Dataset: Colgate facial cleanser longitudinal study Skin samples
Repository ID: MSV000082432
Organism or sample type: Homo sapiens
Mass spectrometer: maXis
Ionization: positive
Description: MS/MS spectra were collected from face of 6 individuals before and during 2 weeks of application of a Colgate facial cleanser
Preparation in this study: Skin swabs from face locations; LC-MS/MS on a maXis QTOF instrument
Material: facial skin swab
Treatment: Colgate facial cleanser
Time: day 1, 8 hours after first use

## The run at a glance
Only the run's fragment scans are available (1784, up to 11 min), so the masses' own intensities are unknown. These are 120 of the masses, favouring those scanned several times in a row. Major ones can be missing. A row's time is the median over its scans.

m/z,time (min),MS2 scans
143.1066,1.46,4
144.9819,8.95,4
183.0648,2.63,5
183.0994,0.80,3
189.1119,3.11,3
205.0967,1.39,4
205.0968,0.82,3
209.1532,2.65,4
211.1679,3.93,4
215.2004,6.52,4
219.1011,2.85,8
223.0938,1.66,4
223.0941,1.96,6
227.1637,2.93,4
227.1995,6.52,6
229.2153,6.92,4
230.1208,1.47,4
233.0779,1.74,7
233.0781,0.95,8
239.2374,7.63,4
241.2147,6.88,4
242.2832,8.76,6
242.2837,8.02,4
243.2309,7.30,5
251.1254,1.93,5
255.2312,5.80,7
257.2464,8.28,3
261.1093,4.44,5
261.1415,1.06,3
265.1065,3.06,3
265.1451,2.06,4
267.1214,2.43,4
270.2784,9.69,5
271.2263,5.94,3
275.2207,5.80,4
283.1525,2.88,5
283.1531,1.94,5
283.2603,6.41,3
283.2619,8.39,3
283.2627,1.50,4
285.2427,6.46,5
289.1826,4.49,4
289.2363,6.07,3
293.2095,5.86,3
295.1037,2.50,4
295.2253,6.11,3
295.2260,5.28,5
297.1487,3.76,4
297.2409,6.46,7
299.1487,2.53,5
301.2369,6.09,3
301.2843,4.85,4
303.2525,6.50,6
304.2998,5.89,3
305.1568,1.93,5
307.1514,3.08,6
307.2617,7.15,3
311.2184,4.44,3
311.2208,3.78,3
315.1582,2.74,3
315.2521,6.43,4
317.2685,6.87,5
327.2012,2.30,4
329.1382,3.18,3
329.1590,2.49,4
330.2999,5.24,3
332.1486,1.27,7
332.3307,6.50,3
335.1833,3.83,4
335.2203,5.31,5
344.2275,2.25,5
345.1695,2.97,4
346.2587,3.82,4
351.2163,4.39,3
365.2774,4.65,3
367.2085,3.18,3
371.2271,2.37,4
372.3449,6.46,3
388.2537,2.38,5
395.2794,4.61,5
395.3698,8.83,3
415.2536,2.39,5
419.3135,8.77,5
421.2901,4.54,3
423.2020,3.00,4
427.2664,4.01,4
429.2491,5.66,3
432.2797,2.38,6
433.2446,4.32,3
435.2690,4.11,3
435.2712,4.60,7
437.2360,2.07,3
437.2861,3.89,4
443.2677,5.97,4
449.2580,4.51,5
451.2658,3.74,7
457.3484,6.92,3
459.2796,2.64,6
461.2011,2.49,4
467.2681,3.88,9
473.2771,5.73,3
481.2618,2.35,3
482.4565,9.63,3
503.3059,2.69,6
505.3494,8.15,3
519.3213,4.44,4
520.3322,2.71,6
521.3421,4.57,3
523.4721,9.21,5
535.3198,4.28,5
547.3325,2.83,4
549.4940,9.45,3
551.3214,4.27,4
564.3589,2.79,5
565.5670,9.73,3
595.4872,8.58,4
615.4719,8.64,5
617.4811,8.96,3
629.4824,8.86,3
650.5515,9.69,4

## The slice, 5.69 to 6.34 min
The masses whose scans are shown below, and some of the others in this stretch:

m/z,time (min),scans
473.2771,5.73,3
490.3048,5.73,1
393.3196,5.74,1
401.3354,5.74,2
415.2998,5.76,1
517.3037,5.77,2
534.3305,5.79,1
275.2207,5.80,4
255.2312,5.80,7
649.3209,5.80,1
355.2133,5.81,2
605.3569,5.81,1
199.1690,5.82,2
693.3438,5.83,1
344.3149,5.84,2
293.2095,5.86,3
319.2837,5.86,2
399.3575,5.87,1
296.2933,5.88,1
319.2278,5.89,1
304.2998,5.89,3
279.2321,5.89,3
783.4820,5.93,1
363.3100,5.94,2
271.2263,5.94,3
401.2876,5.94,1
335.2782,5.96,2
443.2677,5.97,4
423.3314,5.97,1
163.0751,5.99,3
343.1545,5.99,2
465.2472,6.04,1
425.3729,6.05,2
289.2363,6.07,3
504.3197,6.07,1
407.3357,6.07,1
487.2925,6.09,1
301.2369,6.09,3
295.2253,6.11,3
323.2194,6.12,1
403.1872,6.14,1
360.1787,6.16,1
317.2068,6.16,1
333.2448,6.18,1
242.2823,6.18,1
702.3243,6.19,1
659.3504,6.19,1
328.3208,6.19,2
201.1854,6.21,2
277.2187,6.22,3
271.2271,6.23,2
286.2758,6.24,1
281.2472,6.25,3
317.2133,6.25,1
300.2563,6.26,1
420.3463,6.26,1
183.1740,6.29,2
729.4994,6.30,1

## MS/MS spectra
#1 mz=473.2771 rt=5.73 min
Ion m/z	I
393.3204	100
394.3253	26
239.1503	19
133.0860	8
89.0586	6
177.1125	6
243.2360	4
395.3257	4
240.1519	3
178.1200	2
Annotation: Ion C21H45O9S+, likely [M+H]+ of C21H44O9S; structure open. Likely class: Organic sulfuric acids and derivatives.
Possible structures for C21H44O9S [M+H]+ (probability):
  CCCCCCCCCCCOCCOCCOCCOCCOCCOS(=O)(=O)O (in silico) (0.20)
  none of these (0.80)
Peaks:
  89.0586 C4H9O2+
  133.0860 C6H13O3+
  177.1125 C8H17O4+
  239.1503 C10H23O6+
  393.3204 C21H45O6+ loss of SO3

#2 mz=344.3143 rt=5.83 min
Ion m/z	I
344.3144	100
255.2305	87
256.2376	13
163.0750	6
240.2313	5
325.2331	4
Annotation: Composition C20H42NO3+; not identified further.
Peaks:
  240.2313 C15H30NO+
  255.2305 C16H31O2+ loss of C4H11NO
  344.3144 C20H42NO3+ (precursor)

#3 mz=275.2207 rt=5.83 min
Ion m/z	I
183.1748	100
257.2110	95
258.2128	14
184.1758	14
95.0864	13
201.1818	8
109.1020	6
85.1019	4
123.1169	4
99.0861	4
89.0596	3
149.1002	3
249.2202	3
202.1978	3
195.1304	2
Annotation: Lipid MG 12:0 (C15H30O4, [M+H]+); chains and positions are not fixed.
Peaks:
  85.1019 C6H13+
  95.0864 C7H11+
  109.1020 C8H13+
  183.1748 C12H23O+ loss of C3H8O3
  257.2110 C15H29O3+ loss of H2O

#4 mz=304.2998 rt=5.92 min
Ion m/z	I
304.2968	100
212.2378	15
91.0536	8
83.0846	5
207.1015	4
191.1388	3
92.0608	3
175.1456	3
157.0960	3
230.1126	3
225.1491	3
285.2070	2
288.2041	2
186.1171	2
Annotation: Composition C21H38N+; not identified further. Likely class: Benzene and substituted derivatives.
Peaks:
  83.0846 C6H11+
  91.0536 C7H7+
  212.2378 C14H30N+ loss of C7H8
  304.2968 C21H38N+ (precursor)

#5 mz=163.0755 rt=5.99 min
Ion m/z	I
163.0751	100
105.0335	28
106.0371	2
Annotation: Composition C10H11O2+; not identified further. May be an in-source fragment.
Peaks:
  105.0335 C7H5O+ loss of C3H6O
  163.0751 C10H11O2+ (precursor)

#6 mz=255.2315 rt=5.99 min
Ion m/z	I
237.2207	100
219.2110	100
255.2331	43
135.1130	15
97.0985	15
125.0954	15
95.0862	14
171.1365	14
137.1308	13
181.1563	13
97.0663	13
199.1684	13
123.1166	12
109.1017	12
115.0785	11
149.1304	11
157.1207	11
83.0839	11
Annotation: Composition C16H31O2+; not identified further.
Possible structures for C16H30O2 [M+H]+ (probability):
  5-Dodecyldihydro-2(3H)-furanone, CCCCCCCCCCCCC1CCC(=O)O1 (0.19)
  5-hexadecanolide, CCCCCCCCCCCC1CCCC(=O)O1 (0.10)
  none of these (0.71)
Peaks:
  95.0862 C7H11+
  109.1017 C8H13+
  123.1166 C9H15+
  125.0954 C8H13O+
  157.1207 C9H17O2+ loss of C7H14
  171.1365 C10H19O2+ loss of C6H12
  199.1684 C12H23O2+ loss of C4H8
  219.2110 C16H27+ loss of 2 H2O
  237.2207 C16H29O+ loss of H2O
  255.2331 C16H31O2+ (precursor)

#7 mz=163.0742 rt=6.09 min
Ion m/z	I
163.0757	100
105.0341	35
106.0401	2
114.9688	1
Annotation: Composition C10H11O2+; not identified further.
Possible structures (probability):
  Allyl benzoate, C=CCOC(=O)c1ccccc1 as [M+H]+ (0.38)
  Benzoylacetone, CC(=O)CC(=O)c1ccccc1 as [M+H]+ (0.11)
  3-hydroxypropyl benzoate, O=C(OCCCO)c1ccccc1 as [M+H-H2O]+ (0.06)
  none of these (0.45)
Peaks:
  105.0341 C7H5O+ loss of C3H6O
  163.0757 C10H11O2+ (precursor)

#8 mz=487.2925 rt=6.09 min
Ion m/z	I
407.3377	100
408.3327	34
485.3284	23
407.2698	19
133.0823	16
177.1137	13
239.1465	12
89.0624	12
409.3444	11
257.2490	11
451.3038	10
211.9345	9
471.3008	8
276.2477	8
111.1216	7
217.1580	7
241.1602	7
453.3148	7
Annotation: Tentative composition C30H44ClO3+. A better scan would help confirm this. Much of the strong signal is not assigned to this ion.

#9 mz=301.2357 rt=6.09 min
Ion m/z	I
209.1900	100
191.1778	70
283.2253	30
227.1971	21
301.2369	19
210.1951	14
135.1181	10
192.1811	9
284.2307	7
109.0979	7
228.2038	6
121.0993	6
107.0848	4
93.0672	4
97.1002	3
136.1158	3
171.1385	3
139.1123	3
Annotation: A weak lead: MG 14:1, C17H32O4, [M+H]+.
Peaks:
  107.0848 C8H11+
  191.1778 C14H23+
  209.1900 C14H25O+ loss of C3H8O3
  283.2253 C17H31O3+ loss of H2O
  301.2369 C17H33O4+ (precursor)

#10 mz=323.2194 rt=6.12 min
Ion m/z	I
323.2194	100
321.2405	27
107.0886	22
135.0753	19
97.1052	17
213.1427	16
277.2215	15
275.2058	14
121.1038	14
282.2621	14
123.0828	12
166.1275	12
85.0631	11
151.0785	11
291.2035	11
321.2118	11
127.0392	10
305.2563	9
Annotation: Appears at about the same time as scan 9, and the two masses fit one molecule, C17H32O4, as [M+H]+ there and [M+Na]+ here. Going by this scan only: Tentative composition C19H31O4+. A better scan would help confirm this. Much of the strong signal is not assigned to this ion.

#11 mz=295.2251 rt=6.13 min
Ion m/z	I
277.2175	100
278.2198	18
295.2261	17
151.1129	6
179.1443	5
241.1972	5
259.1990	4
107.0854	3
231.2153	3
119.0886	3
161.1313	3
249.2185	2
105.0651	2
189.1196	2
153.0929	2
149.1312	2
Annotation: Composition C18H31O3+; not identified further.
Peaks:
  277.2175 C18H29O2+ loss of H2O
  295.2261 C18H31O3+ (precursor)

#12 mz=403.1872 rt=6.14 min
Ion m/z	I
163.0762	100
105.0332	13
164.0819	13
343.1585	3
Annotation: Tentative composition C21H27N2O6+.
Peaks:
  105.0332 C7H5O+
  163.0762 C10H11O2+

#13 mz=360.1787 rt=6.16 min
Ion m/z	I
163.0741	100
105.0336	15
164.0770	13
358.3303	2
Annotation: Tentatively Di(propylene glycol) dibenzoate, CC(COCC(C)OC(=O)c1ccccc1)OC(=O)c1ccccc1 (C20H22O5, [M+NH4]+).
Possible structures for C20H22O5 [M+NH4]+ (probability):
  Di(propylene glycol) dibenzoate, CC(COCC(C)OC(=O)c1ccccc1)OC(=O)c1ccccc1 (0.63)
  2-(2-benzoyloxypropoxy)propyl benzoate, CC(COC(=O)c1ccccc1)OCC(C)OC(=O)c1ccccc1 (0.14)
  2-(1-benzoyloxypropan-2-yloxy)propyl benzoate, CC(COC(=O)c1ccccc1)OC(C)COC(=O)c1ccccc1 (0.06)
  3-(3-benzoyloxypropoxy)propyl benzoate, O=C(OCCCOCCCOC(=O)c1ccccc1)c1ccccc1 (0.04)
  none of these (0.13)
Peaks:
  105.0336 C7H5O+
  163.0741 C10H11O2+

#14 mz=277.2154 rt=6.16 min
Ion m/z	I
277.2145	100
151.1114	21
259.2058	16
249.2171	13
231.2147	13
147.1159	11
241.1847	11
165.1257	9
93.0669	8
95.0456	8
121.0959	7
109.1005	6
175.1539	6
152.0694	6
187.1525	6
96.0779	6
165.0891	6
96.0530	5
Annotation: Composition C18H29O2+; not identified further.

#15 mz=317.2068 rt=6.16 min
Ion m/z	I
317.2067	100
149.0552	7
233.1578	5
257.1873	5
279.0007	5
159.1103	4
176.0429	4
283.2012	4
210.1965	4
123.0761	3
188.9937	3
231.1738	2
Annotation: Tentative composition C18H30NaO3+. A better scan would help confirm this.

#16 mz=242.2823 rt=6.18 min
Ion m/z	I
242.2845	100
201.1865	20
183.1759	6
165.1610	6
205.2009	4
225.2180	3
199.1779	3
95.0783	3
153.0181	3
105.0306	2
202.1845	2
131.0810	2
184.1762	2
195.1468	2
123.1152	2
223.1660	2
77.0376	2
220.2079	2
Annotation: Tentative composition C16H36N+. A better scan would help confirm this.

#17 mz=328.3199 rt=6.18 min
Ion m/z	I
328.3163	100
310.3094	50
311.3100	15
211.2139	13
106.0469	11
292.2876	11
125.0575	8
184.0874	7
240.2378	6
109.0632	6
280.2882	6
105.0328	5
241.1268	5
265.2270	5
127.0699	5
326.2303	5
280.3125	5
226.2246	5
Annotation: Neutral losses: H2O to 310.3094. Ranked ion formulas (unconfirmed): C20H42NO2+, score 0.42.

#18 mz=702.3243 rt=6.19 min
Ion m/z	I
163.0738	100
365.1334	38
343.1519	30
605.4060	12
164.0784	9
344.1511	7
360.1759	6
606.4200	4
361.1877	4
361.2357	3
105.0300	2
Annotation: Appears at about the same time as scan 13, and the two masses fit one molecule, C20H22O5, as [M+NH4]+ there and [2M+NH4]+ here. Tentatively Di(propylene glycol) dibenzoate, CC(COCC(C)OC(=O)c1ccccc1)OC(=O)c1ccccc1 or a related isomer (C20H22O5, [2M+NH4]+). This ion alone may not settle the call.
Peaks:
  163.0738 C10H11O2+
  343.1519 C20H23O5+
  344.1511 C19H22NO5+
  360.1759 C27H22N+
  365.1334 C29H17+

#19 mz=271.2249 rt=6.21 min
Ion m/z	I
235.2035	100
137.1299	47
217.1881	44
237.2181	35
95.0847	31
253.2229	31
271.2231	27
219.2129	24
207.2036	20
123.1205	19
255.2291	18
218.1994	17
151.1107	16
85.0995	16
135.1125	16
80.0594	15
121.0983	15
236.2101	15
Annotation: Tentative composition C16H31O3+. Much of the strong signal is not assigned to this ion.

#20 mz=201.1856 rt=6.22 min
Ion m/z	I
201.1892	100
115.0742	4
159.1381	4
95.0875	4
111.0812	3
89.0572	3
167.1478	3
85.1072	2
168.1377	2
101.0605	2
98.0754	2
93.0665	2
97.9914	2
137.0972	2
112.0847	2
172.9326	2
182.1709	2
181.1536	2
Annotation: Neutral losses: C3H6 to 159.1381. By mass alone: 101.0605 C5H9O2+.

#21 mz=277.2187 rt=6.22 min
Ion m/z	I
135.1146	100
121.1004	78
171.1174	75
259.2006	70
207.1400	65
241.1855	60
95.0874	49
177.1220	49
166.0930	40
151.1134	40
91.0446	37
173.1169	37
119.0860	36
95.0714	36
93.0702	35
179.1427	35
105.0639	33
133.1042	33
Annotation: By mass alone: 119.0860 C9H11+, 93.0702 C7H9+.

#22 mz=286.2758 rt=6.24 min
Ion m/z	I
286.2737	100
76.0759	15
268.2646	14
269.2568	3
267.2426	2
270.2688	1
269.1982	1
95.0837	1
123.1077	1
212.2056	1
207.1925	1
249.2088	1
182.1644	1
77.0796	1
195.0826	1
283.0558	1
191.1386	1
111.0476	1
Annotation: Ion C17H36NO2+, likely [M+H]+ of C17H35NO2; structure open. A better scan would help confirm this.
Possible structures for C17H35NO2 [M+H]+ (probability):
  N-(2-hydroxypropyl)tetradecanamide, CCCCCCCCCCCCCC(=O)NCC(C)O (0.34)
  none of these (0.66)
Peaks:
  76.0759 C3H10NO+
  268.2646 C17H34NO+ loss of H2O
  286.2737 C17H36NO2+ (precursor)

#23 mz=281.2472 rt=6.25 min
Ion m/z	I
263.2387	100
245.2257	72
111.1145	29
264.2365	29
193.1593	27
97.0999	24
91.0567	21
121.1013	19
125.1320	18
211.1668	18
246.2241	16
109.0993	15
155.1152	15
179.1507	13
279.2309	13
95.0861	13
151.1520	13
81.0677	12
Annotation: Composition C18H33O2+; not identified further.

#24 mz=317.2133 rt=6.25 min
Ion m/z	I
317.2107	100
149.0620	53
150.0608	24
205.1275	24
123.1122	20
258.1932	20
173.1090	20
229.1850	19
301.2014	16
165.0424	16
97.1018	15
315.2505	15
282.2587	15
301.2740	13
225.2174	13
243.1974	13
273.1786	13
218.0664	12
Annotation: Tentative composition C20H29O3+. A better scan would help confirm this. Much of the strong signal is not assigned to this ion.

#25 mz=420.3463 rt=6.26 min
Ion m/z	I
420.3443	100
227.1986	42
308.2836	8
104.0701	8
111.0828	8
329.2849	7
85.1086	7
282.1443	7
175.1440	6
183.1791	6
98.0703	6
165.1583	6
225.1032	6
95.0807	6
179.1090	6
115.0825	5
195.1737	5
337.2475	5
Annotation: Tentative composition C26H46NO3+.

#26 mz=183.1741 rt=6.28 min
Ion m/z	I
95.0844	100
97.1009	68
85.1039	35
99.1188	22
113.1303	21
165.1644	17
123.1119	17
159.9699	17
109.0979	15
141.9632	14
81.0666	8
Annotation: Ion C12H23O+, likely [M+H]+ of C12H22O; structure open.
Possible structures for C12H22O [M+H]+ (probability):
  Geosmin, CC1CCCC2(C)CCCCC12O (0.49)
  2,4,4,6-tetramethylbicyclo[4.2.0]octan-2-ol, CC1(C)CC(C)(O)C2CCC2(C)C1 (0.05)
  6-butyl-6-ethyl-4-methyl-2,5-dihydropyran, CCCCC1(CC)CC(C)=CCO1 (0.03)
  none of these (0.43)
Peaks:
  95.0844 C7H11+ loss of C5H12O
  97.1009 C7H13+ loss of C5H10O
  165.1644 C12H21+ loss of H2O

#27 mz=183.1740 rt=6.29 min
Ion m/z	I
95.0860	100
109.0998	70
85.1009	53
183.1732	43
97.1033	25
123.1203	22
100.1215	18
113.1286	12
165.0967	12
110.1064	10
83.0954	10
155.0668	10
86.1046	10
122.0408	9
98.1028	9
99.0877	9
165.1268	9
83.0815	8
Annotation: Ion C12H23O+, likely [M+H-H2O]+ of C12H24O2; structure open. A better scan would help confirm this.
Possible structures for C12H24O2 [M+H-H2O]+ (probability):
  Dodecanoic acid, CCCCCCCCCCCC(=O)O (0.23)
  none of these (0.77)
Peaks:
  85.1009 C6H13+ loss of C6H10O
  95.0860 C7H11+ loss of C5H12O
  109.0998 C8H13+ loss of C4H10O
  183.1732 C12H23O+ (precursor)

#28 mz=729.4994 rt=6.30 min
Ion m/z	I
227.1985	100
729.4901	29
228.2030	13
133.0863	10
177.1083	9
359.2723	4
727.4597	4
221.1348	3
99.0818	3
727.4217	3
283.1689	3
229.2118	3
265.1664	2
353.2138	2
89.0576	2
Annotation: Tentative composition C36H73O14+. This ion alone may not settle the call.
Peaks:
  133.0863 C6H13O3+
  227.1985 C14H27O2+
  359.2723 C27H35+
  729.4901 C36H73O14+ (precursor)

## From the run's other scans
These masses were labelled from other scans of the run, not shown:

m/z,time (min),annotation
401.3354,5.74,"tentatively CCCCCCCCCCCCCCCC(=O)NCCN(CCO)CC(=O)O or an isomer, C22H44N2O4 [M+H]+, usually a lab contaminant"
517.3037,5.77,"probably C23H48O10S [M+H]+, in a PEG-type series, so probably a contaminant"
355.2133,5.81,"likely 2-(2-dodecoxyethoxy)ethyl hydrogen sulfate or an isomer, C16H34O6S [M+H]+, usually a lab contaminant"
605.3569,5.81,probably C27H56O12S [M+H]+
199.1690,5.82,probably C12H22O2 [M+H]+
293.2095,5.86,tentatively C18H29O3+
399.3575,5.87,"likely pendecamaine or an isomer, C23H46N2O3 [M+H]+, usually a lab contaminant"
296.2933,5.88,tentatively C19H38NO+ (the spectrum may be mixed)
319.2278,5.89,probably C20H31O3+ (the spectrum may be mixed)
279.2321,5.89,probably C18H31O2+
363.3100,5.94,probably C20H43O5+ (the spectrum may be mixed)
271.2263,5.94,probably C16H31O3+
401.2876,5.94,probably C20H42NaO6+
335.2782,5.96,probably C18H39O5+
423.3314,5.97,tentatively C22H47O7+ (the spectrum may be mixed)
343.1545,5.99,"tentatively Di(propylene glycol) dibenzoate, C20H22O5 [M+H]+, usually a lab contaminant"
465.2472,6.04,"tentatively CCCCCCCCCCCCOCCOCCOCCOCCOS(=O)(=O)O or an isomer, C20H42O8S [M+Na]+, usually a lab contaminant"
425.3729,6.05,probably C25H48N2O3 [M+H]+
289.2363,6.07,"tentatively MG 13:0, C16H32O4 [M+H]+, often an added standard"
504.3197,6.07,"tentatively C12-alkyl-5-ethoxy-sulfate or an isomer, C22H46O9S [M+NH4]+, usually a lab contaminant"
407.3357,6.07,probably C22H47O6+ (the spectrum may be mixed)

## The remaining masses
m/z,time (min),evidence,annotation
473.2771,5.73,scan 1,"probably C21H44O9S [M+H]+, in a PEG-type series, so probably a contaminant"
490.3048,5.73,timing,"probably [M+NH4]+ of the molecule that gives 473.2771 (C21H44O9S), in a PEG-type series, so probably a contaminant"
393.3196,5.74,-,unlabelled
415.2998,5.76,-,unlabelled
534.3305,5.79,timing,"probably [M+NH4]+ of the molecule that gives 517.3037 (C23H48O10S), in a PEG-type series, so probably a contaminant"
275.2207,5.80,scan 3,"MG 12:0, C15H30O4 [M+H]+"
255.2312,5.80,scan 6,C16H31O2+
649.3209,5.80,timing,probably [M+2Na-H]+ of the molecule that gives 605.3569 (C27H56O12S)
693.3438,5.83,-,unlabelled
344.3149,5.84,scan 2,C20H42NO3+
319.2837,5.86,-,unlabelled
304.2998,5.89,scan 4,C21H38N+
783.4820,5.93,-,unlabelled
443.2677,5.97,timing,"probably [M+H]+ of the molecule that gives 465.2472 (tentatively CCCCCCCCCCCCOCCOCCOCCOCCOS(=O)(=O)O or an isomer), usually a lab contaminant"
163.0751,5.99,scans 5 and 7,C10H11O2+
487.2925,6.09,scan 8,tentatively C30H44ClO3+ (the spectrum may be mixed)
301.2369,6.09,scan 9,"tentatively MG 14:1, C17H32O4 [M+H]+"
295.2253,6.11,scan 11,C18H31O3+
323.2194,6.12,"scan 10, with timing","tentatively C19H31O4+ (the spectrum may be mixed), though it may just be [M+Na]+ of the molecule that gives 301.2369 (tentatively MG 14:1)"
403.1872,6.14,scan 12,tentatively C21H27N2O6+
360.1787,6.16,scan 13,"tentatively Di(propylene glycol) dibenzoate, C20H22O5 [M+NH4]+, usually a lab contaminant"
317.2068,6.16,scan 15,tentatively C18H30NaO3+
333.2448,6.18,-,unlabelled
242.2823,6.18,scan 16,tentatively C16H36N+
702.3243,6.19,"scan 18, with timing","probably [2M+NH4]+ of the molecule that gives 360.1787 (tentatively Di(propylene glycol) dibenzoate), usually a lab contaminant"
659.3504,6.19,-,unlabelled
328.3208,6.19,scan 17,unlabelled
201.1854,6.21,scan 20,unlabelled
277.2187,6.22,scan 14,probably C18H29O2+
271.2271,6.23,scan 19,tentatively C16H31O3+ (the spectrum may be mixed)
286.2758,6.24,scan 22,probably C17H35NO2 [M+H]+
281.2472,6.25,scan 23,probably C18H33O2+
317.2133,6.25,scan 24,tentatively C20H29O3+ (the spectrum may be mixed)
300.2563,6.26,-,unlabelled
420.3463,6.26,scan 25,tentatively C26H46NO3+
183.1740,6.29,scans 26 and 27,probably C12H22O [M+H]+
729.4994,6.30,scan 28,tentatively C36H73O14+

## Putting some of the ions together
- At 5.73 min, 2 masses probably come from one molecule, C21H44O9S, in a PEG-type series, so probably a contaminant: 473.2771 [M+H]+ and 490.3048 [M+NH4]+.
- At 5.77 min, 2 masses probably come from one molecule, C23H48O10S, in a PEG-type series, so probably a contaminant: 517.3037 [M+H]+ and 534.3305 [M+NH4]+.
- At 5.81 min, 2 masses probably come from one molecule, C27H56O12S: 605.3569 [M+H]+ and 649.3209 [M+2Na-H]+.
- At 6.04 min, 2 masses probably come from one molecule, tentatively CCCCCCCCCCCCOCCOCCOCCOCCOS(=O)(=O)O or an isomer (C20H42O8S), usually a lab contaminant: 465.2472 [M+Na]+ and 443.2677 [M+H]+.
- At 6.16 min, 2 masses probably come from one molecule, tentatively Di(propylene glycol) dibenzoate (C20H22O5), usually a lab contaminant: 360.1787 [M+NH4]+ and 702.3243 [2M+NH4]+.